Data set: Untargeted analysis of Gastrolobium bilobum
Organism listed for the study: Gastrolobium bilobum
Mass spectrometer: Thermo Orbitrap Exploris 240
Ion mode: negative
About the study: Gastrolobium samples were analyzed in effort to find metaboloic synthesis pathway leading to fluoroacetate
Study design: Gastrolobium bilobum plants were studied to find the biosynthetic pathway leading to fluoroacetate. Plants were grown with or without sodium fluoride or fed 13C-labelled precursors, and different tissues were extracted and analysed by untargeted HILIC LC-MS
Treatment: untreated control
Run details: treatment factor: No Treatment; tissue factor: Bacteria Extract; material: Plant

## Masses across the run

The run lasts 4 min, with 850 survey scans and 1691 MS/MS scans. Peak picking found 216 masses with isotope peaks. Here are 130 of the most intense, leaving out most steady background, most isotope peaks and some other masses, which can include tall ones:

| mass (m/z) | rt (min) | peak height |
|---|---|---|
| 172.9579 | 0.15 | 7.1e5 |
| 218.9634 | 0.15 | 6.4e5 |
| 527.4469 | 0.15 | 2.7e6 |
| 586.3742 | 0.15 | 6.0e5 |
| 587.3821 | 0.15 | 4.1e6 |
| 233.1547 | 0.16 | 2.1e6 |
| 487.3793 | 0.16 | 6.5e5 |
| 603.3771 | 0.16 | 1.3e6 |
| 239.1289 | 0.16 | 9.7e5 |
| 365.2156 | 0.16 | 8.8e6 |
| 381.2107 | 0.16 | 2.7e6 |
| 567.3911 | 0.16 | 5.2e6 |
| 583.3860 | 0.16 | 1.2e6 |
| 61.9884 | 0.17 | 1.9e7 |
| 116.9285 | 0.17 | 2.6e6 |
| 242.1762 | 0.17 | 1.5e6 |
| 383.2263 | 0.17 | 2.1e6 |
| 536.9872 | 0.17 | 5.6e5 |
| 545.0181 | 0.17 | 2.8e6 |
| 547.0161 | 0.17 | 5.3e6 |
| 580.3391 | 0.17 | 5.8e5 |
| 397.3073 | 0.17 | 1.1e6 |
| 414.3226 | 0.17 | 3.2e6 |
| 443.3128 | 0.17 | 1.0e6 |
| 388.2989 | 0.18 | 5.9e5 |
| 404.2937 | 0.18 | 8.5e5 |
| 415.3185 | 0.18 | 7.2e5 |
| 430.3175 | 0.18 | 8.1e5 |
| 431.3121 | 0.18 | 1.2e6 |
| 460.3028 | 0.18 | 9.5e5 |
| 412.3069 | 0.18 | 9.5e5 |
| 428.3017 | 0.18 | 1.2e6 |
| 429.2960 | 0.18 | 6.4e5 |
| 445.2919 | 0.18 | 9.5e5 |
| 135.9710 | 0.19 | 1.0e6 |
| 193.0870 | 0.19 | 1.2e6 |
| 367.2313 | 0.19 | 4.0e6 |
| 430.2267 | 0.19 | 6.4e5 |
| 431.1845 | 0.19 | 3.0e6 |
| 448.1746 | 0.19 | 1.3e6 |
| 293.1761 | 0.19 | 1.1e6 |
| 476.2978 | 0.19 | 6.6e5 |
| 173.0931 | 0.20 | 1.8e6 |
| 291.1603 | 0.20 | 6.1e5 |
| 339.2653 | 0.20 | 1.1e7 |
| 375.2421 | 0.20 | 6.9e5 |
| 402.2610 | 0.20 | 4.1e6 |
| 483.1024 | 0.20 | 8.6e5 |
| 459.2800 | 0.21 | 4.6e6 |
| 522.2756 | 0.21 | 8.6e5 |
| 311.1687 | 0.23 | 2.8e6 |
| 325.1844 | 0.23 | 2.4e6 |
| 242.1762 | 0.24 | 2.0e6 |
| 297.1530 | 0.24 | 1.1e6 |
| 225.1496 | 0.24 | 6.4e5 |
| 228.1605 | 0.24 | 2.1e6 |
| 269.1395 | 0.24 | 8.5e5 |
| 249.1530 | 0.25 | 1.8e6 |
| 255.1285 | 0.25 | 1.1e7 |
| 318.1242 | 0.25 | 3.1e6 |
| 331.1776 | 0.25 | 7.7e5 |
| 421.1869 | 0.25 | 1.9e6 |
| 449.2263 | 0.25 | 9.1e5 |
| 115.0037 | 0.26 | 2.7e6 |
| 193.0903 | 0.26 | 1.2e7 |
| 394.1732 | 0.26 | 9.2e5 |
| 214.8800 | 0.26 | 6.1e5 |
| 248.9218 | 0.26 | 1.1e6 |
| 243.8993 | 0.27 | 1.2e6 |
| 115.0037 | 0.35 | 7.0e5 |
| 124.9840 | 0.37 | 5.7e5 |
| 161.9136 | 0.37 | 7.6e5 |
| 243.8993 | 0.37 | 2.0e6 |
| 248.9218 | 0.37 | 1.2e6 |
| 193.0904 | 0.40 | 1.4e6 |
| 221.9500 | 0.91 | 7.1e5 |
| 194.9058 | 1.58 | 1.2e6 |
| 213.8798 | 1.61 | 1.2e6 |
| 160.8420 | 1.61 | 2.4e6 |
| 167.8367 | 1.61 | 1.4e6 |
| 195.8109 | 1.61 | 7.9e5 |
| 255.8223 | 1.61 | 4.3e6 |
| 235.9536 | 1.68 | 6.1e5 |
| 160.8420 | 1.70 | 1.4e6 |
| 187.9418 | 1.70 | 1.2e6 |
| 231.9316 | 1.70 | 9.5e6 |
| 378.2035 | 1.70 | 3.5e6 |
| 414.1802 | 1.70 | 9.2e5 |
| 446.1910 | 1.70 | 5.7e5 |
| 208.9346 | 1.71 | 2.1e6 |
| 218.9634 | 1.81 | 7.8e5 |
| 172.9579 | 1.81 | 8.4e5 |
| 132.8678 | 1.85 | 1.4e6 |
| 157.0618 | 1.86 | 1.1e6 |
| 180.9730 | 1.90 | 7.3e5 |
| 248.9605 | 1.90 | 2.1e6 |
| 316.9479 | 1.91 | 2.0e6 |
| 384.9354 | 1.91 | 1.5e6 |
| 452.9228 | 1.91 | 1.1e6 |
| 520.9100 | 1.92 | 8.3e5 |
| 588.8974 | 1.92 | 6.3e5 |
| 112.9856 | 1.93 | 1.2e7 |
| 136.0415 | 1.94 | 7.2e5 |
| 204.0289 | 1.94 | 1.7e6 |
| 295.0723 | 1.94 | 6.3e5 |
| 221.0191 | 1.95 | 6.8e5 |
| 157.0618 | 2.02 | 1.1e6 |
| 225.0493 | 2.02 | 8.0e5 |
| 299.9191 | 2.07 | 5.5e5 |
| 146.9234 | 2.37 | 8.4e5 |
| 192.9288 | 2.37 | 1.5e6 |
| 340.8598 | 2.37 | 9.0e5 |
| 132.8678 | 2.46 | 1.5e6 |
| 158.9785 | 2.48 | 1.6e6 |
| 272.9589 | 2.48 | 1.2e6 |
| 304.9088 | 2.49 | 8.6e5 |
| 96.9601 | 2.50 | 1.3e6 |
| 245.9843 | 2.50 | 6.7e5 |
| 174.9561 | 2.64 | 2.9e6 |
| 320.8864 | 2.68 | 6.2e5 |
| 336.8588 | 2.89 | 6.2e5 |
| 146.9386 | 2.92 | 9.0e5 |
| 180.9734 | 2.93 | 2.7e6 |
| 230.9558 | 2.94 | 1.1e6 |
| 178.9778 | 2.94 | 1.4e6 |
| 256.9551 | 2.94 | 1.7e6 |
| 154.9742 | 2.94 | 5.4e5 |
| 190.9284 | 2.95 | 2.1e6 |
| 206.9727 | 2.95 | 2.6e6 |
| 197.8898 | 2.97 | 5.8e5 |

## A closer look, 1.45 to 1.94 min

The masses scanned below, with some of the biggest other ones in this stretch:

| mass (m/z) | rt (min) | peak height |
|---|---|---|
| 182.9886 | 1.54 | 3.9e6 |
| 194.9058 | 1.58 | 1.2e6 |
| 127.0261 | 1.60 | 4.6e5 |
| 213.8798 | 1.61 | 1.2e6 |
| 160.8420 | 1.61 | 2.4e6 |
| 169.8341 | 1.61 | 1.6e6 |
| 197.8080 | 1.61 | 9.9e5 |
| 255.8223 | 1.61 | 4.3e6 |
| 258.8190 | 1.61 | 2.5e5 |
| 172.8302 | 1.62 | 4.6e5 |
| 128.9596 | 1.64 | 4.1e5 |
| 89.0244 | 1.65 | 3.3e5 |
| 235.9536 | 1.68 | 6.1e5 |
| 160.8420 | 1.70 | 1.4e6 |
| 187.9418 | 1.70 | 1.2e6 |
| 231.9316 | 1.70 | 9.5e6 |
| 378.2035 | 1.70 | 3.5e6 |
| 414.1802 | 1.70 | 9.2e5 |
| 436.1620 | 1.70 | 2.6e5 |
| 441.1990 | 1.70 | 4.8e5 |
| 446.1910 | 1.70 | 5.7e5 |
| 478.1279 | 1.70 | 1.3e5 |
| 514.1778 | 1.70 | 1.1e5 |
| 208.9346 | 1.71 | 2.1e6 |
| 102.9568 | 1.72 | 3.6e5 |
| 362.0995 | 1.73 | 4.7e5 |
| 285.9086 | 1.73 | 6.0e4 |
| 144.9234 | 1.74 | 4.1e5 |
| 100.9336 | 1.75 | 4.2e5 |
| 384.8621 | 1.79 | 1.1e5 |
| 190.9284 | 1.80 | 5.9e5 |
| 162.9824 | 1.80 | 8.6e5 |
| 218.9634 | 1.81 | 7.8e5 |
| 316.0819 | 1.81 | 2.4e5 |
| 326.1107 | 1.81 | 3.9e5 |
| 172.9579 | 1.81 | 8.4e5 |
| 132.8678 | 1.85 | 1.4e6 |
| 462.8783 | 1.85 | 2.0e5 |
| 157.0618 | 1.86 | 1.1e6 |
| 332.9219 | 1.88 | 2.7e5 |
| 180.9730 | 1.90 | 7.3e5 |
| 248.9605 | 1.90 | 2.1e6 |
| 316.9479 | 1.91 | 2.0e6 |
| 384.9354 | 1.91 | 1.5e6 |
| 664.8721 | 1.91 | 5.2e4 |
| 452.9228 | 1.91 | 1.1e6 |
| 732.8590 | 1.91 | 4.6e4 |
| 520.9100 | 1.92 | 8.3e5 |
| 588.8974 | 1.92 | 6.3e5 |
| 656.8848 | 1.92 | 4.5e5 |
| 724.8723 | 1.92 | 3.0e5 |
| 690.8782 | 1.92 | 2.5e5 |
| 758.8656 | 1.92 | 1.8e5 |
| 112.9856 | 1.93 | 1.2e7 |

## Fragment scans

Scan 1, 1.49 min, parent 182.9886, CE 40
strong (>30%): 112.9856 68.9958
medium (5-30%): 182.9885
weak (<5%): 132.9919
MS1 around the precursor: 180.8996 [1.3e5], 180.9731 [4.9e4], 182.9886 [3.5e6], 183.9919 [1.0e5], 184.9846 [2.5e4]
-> Ion formula C3HF6O2-; adduct and structure open. Confidence 0.99.
Fragment ions:
  68.9958 = CF3-
  112.9856 = C2F3O2- (loss of CHF3)
  182.9885 = precursor

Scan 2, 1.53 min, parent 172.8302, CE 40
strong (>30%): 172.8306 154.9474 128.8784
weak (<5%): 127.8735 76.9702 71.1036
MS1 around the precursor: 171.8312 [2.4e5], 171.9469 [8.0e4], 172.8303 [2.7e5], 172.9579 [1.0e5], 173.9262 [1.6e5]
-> Reads as inorganic or metal-containing ion. Confidence 0.65.

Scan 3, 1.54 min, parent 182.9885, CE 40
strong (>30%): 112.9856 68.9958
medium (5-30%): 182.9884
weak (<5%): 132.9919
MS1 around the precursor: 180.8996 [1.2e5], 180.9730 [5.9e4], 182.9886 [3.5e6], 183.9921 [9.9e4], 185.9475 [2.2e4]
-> Ion formula C3HF6O2-; adduct and structure open. Confidence 0.99.
Fragment ions:
  68.9958 = CF3-
  112.9856 = C2F3O2- (loss of CHF3)
  182.9884 = precursor

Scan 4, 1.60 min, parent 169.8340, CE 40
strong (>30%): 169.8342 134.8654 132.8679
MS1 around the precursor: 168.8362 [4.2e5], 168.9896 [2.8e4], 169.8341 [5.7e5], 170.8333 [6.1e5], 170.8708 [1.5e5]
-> Reads as inorganic or metal-containing ion. This scan alone may not settle the call. Confidence 0.78.

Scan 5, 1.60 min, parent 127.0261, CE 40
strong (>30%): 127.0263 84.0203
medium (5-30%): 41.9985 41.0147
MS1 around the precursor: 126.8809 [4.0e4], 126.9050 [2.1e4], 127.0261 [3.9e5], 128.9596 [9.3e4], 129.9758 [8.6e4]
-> Ion formula C3H3N4O2-; adduct and structure open. Confidence 1.00.
Fragment ions:
  41.9985 = CNO- (loss of C2H3N3O)
  127.0263 = precursor

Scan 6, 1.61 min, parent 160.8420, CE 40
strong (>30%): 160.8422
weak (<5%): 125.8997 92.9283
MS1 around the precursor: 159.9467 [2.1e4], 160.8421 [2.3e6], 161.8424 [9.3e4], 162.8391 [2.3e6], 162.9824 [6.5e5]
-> Reads as inorganic or metal-containing ion. This scan alone may not settle the call. Confidence 0.78.

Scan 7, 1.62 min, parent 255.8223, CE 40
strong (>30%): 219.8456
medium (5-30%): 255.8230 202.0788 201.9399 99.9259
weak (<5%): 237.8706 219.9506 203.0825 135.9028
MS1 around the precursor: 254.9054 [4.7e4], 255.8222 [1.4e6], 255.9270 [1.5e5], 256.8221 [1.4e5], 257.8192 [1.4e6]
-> Reads as inorganic or metal-containing ion. Confidence 0.80.

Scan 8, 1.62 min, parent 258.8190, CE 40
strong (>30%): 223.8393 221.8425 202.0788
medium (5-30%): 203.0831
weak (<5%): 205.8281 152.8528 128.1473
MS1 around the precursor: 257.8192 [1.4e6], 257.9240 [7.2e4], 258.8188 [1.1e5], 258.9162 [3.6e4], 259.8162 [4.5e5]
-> Reads as inorganic or metal-containing ion. Confidence 0.80.

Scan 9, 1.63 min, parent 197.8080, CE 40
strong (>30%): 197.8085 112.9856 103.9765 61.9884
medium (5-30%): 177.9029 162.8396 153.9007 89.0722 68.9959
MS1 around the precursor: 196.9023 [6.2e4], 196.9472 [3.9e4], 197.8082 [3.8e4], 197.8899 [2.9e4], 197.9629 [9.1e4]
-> Reads as inorganic or metal-containing ion. Confidence 0.80. The spectrum may be mixed.

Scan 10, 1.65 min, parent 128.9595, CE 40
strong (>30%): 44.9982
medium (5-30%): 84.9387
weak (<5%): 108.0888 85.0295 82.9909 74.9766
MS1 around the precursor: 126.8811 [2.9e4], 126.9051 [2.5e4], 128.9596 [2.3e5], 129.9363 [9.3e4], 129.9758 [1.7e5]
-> Reads as salt cluster ion (C2H2O4K-). This scan alone may not settle the call. Confidence 0.95.

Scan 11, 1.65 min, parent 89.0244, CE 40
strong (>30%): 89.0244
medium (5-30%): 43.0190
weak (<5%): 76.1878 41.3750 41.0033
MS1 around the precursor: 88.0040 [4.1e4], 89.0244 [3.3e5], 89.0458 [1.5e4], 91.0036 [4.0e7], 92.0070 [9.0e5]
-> Ion formula C3H5O3-; adduct and structure open. May be an in-source fragment. Confidence 1.00.
Fragment ions:
  41.0033 = C2HO- (loss of CH4O2)
  43.0190 = C2H3O- (loss of CH2O2)
  89.0244 = precursor

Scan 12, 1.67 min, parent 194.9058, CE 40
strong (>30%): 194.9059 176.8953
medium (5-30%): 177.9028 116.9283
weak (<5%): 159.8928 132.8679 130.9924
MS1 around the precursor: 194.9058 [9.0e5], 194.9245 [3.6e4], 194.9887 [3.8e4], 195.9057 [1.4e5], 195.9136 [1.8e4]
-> Reads as inorganic or metal-containing ion. Confidence 0.80.

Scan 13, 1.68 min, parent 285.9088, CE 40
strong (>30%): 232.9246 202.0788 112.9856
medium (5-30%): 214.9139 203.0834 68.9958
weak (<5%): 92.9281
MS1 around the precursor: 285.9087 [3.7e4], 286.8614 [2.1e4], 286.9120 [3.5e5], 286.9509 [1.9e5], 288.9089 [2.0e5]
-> Reads as inorganic or metal-containing ion. Confidence 0.80.

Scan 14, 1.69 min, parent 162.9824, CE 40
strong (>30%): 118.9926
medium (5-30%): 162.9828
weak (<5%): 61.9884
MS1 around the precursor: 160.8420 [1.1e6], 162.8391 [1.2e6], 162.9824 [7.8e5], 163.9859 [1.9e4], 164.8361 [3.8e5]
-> [M-H]- of C3HF5O2: PFPrA, O=C(O)C(F)(F)C(F)(F)F. Confidence 0.93.
Fragment ions:
  118.9926 = C2F5- (loss of CO2)
  162.9828 = precursor
Chance of each structure for C3HF5O2 [M-H]-:
  PFPrA, O=C(O)C(F)(F)C(F)(F)F (93%)
  none of these (7%)

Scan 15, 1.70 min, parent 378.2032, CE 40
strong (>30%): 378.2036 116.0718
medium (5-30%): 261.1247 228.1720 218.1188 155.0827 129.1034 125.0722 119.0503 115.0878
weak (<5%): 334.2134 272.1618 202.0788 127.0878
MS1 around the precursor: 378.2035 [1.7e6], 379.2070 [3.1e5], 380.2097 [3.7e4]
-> Ion formula C19H28N3O5-; adduct and structure open. Confidence 1.00.
Fragment ions:
  115.0878 = C5H11N2O-
  116.0718 = C5H10NO2-
  119.0503 = C8H7O-
  125.0722 = C6H9N2O-
  129.1034 = C6H13N2O-
  155.0827 = C7H11N2O2-
  218.1188 = C13H16NO2-
  228.1720 = C11H22N3O2-
  261.1247 = C14H17N2O3-
  272.1618 = C12H22N3O4-
  378.2036 = precursor

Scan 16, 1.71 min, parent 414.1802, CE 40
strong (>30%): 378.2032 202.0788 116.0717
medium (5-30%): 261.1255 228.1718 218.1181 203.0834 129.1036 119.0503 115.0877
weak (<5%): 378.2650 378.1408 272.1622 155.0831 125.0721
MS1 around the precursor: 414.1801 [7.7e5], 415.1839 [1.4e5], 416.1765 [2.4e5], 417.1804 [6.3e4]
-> Appears at about the same time as scan 15, and the two masses fit one molecule, C19H29N3O5, as [M-H]- there and [M+Cl]- here. Likely Val-tyr-val, CC(C)C(N)C(=O)NC(Cc1ccc(O)cc1)C(=O)NC(C(=O)O)C(C)C or a close isomer (C19H29N3O5, [M+Cl]-). Confidence 0.81.
Fragment ions:
  115.0877 = C5H11N2O-
  116.0717 = C5H10NO2-
  119.0503 = C8H7O-
  129.1036 = C6H13N2O-
  155.0831 = C7H11N2O2-
  218.1181 = C13H16NO2-
  228.1718 = C11H22N3O2-
  378.2032 = C19H28N3O5- (loss of HCl)

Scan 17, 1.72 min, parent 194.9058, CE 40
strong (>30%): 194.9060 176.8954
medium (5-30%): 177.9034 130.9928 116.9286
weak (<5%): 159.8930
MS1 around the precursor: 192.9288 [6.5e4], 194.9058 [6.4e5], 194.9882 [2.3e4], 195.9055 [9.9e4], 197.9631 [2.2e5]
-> Reads as inorganic or metal-containing ion. Confidence 0.80.

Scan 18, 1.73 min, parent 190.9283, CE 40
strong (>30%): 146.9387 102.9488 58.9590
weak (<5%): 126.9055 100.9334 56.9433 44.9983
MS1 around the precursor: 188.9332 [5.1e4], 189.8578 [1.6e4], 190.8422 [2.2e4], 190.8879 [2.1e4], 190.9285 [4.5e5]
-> Reads as inorganic or metal-containing ion. Confidence 0.80.

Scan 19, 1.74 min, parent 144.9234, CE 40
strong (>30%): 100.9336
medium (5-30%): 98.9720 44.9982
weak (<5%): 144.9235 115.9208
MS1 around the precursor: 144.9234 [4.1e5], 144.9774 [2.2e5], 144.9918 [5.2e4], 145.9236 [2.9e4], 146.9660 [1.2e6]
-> Reads as inorganic or metal-containing ion. Confidence 0.80.

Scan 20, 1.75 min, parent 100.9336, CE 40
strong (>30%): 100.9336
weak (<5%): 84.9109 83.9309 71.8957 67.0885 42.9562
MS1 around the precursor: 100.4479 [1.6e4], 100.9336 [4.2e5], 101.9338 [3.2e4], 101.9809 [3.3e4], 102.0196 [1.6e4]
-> Reads as inorganic or metal-containing ion. Confidence 0.65.

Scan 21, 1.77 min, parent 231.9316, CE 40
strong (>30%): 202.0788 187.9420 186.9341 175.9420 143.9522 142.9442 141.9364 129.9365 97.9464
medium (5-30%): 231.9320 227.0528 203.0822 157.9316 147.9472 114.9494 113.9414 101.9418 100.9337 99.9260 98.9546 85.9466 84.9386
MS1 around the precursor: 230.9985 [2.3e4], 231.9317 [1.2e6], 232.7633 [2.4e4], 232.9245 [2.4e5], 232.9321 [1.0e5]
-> Reads as inorganic or metal-containing ion. Confidence 0.80.

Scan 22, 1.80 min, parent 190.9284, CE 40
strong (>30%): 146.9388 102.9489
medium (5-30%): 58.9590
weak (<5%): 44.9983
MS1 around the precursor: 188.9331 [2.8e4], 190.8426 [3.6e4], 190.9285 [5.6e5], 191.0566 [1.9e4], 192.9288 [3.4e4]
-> Reads as inorganic or metal-containing ion. Confidence 0.80.

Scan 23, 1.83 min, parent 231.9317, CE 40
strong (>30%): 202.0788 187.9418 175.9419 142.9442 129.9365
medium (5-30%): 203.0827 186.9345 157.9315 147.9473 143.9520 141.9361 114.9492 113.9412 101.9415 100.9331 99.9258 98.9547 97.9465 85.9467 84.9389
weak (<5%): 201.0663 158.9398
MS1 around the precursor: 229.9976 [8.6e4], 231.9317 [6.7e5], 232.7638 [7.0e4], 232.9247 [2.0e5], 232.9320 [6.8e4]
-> Reads as inorganic or metal-containing ion. Confidence 0.80.

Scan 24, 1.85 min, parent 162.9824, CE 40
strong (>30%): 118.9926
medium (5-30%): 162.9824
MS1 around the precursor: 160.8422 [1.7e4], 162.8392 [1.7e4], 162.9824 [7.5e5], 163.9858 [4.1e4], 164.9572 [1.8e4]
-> Likely PFPrA, O=C(O)C(F)(F)C(F)(F)F (C3HF5O2, [M-H]-). This scan alone may not settle the call. Confidence 0.87.
Fragment ions:
  118.9926 = C2F5- (loss of CO2)
  162.9824 = precursor
Chance of each structure for C3HF5O2 [M-H]-:
  PFPrA, O=C(O)C(F)(F)C(F)(F)F (87%)
  none of these (13%)

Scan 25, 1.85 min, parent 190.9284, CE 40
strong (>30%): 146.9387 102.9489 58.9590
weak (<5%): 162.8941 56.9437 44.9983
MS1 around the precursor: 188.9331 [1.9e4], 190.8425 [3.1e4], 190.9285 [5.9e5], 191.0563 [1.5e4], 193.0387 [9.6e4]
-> Reads as inorganic or metal-containing ion. Confidence 0.80.

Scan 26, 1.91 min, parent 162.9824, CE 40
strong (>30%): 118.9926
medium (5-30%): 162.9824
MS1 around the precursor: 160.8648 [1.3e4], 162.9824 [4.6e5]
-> [M-H]- of C3HF5O2: PFPrA, O=C(O)C(F)(F)C(F)(F)F. Confidence 0.93.
Fragment ions:
  118.9926 = C2F5- (loss of CO2)
  162.9824 = precursor
Chance of each structure for C3HF5O2 [M-H]-:
  PFPrA, O=C(O)C(F)(F)C(F)(F)F (93%)
  none of these (7%)

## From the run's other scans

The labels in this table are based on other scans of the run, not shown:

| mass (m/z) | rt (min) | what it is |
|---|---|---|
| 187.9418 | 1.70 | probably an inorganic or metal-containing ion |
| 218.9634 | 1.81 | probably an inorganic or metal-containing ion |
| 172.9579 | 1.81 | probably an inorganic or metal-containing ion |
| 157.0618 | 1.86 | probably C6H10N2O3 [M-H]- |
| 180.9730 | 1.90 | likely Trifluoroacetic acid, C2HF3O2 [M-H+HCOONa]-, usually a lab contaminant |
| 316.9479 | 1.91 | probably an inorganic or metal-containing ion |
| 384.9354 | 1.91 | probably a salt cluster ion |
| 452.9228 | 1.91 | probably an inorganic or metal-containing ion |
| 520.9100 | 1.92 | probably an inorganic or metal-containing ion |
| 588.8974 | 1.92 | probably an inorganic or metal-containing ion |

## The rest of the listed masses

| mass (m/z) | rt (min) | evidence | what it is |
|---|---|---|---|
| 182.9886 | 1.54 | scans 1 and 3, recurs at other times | C3HF6O2- (perhaps background, or a peak's tail) |
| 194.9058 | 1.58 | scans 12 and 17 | probably an inorganic or metal-containing ion |
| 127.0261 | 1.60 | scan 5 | C3H3N4O2- |
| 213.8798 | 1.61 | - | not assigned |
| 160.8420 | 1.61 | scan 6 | probably an inorganic or metal-containing ion |
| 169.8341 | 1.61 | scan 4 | probably an inorganic or metal-containing ion |
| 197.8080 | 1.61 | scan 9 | probably an inorganic or metal-containing ion |
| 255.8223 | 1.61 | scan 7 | probably an inorganic or metal-containing ion |
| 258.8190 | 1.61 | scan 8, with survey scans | probably an isotope peak of 255.8223 |
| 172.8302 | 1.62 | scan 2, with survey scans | probably an isotope peak of 170.8332 |
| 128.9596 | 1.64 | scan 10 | probably a salt cluster ion |
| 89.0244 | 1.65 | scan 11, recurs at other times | C3H5O3- (perhaps background, or a peak's tail) |
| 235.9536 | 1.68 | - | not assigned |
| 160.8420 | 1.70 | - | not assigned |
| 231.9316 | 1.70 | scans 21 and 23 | probably an inorganic or metal-containing ion |
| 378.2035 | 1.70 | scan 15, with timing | probably [M-H]- of the molecule that gives 414.1802 (likely Val-tyr-val or an isomer) |
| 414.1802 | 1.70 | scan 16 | likely Val-tyr-val or an isomer, C19H29N3O5 [M+Cl]- |
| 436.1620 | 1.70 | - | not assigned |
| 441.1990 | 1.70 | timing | probably [M+NO3]- of the molecule that gives 414.1802 (likely Val-tyr-val or an isomer) |
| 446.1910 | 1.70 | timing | probably [M-H+HCOONa]- of the molecule that gives 414.1802 (likely Val-tyr-val or an isomer) |
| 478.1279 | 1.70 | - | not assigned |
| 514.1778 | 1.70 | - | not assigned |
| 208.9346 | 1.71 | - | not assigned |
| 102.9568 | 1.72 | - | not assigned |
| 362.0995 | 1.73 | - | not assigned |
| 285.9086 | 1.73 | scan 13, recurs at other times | probably an inorganic or metal-containing ion (perhaps background, or a peak's tail) |
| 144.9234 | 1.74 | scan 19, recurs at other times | probably an inorganic or metal-containing ion (perhaps background, or a peak's tail) |
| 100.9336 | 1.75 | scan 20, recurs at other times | probably an inorganic or metal-containing ion (perhaps background, or a peak's tail) |
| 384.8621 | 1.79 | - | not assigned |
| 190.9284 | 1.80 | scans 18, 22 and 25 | probably an inorganic or metal-containing ion |
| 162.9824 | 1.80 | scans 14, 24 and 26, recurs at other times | PFPrA, C3HF5O2 [M-H]- (perhaps background, or a peak's tail) |
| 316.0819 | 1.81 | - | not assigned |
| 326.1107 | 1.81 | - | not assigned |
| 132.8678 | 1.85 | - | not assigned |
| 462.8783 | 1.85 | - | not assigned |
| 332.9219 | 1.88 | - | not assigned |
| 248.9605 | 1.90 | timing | probably [2M+Na-2H]- of the molecule that gives 180.9730 (likely Trifluoroacetic acid), usually a lab contaminant |
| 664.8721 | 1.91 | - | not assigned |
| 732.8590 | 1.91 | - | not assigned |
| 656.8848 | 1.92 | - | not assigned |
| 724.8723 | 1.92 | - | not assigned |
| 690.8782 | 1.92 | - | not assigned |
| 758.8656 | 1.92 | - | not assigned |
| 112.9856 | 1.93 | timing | probably [M-H]- of the molecule that gives 180.9730 (likely Trifluoroacetic acid), usually a lab contaminant |

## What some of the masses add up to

- At 1.70 min, 4 masses probably come from one molecule, likely Val-tyr-val or an isomer (C19H29N3O5): 414.1802 [M+Cl]-, 378.2035 [M-H]-, 441.1990 [M+NO3]- and 446.1910 [M-H+HCOONa]-.
- At 1.90 min, 3 masses probably come from one molecule, likely Trifluoroacetic acid (C2HF3O2), usually a lab contaminant: 180.9730 [M-H+HCOONa]-, 112.9856 [M-H]- and 248.9605 [2M+Na-2H]-.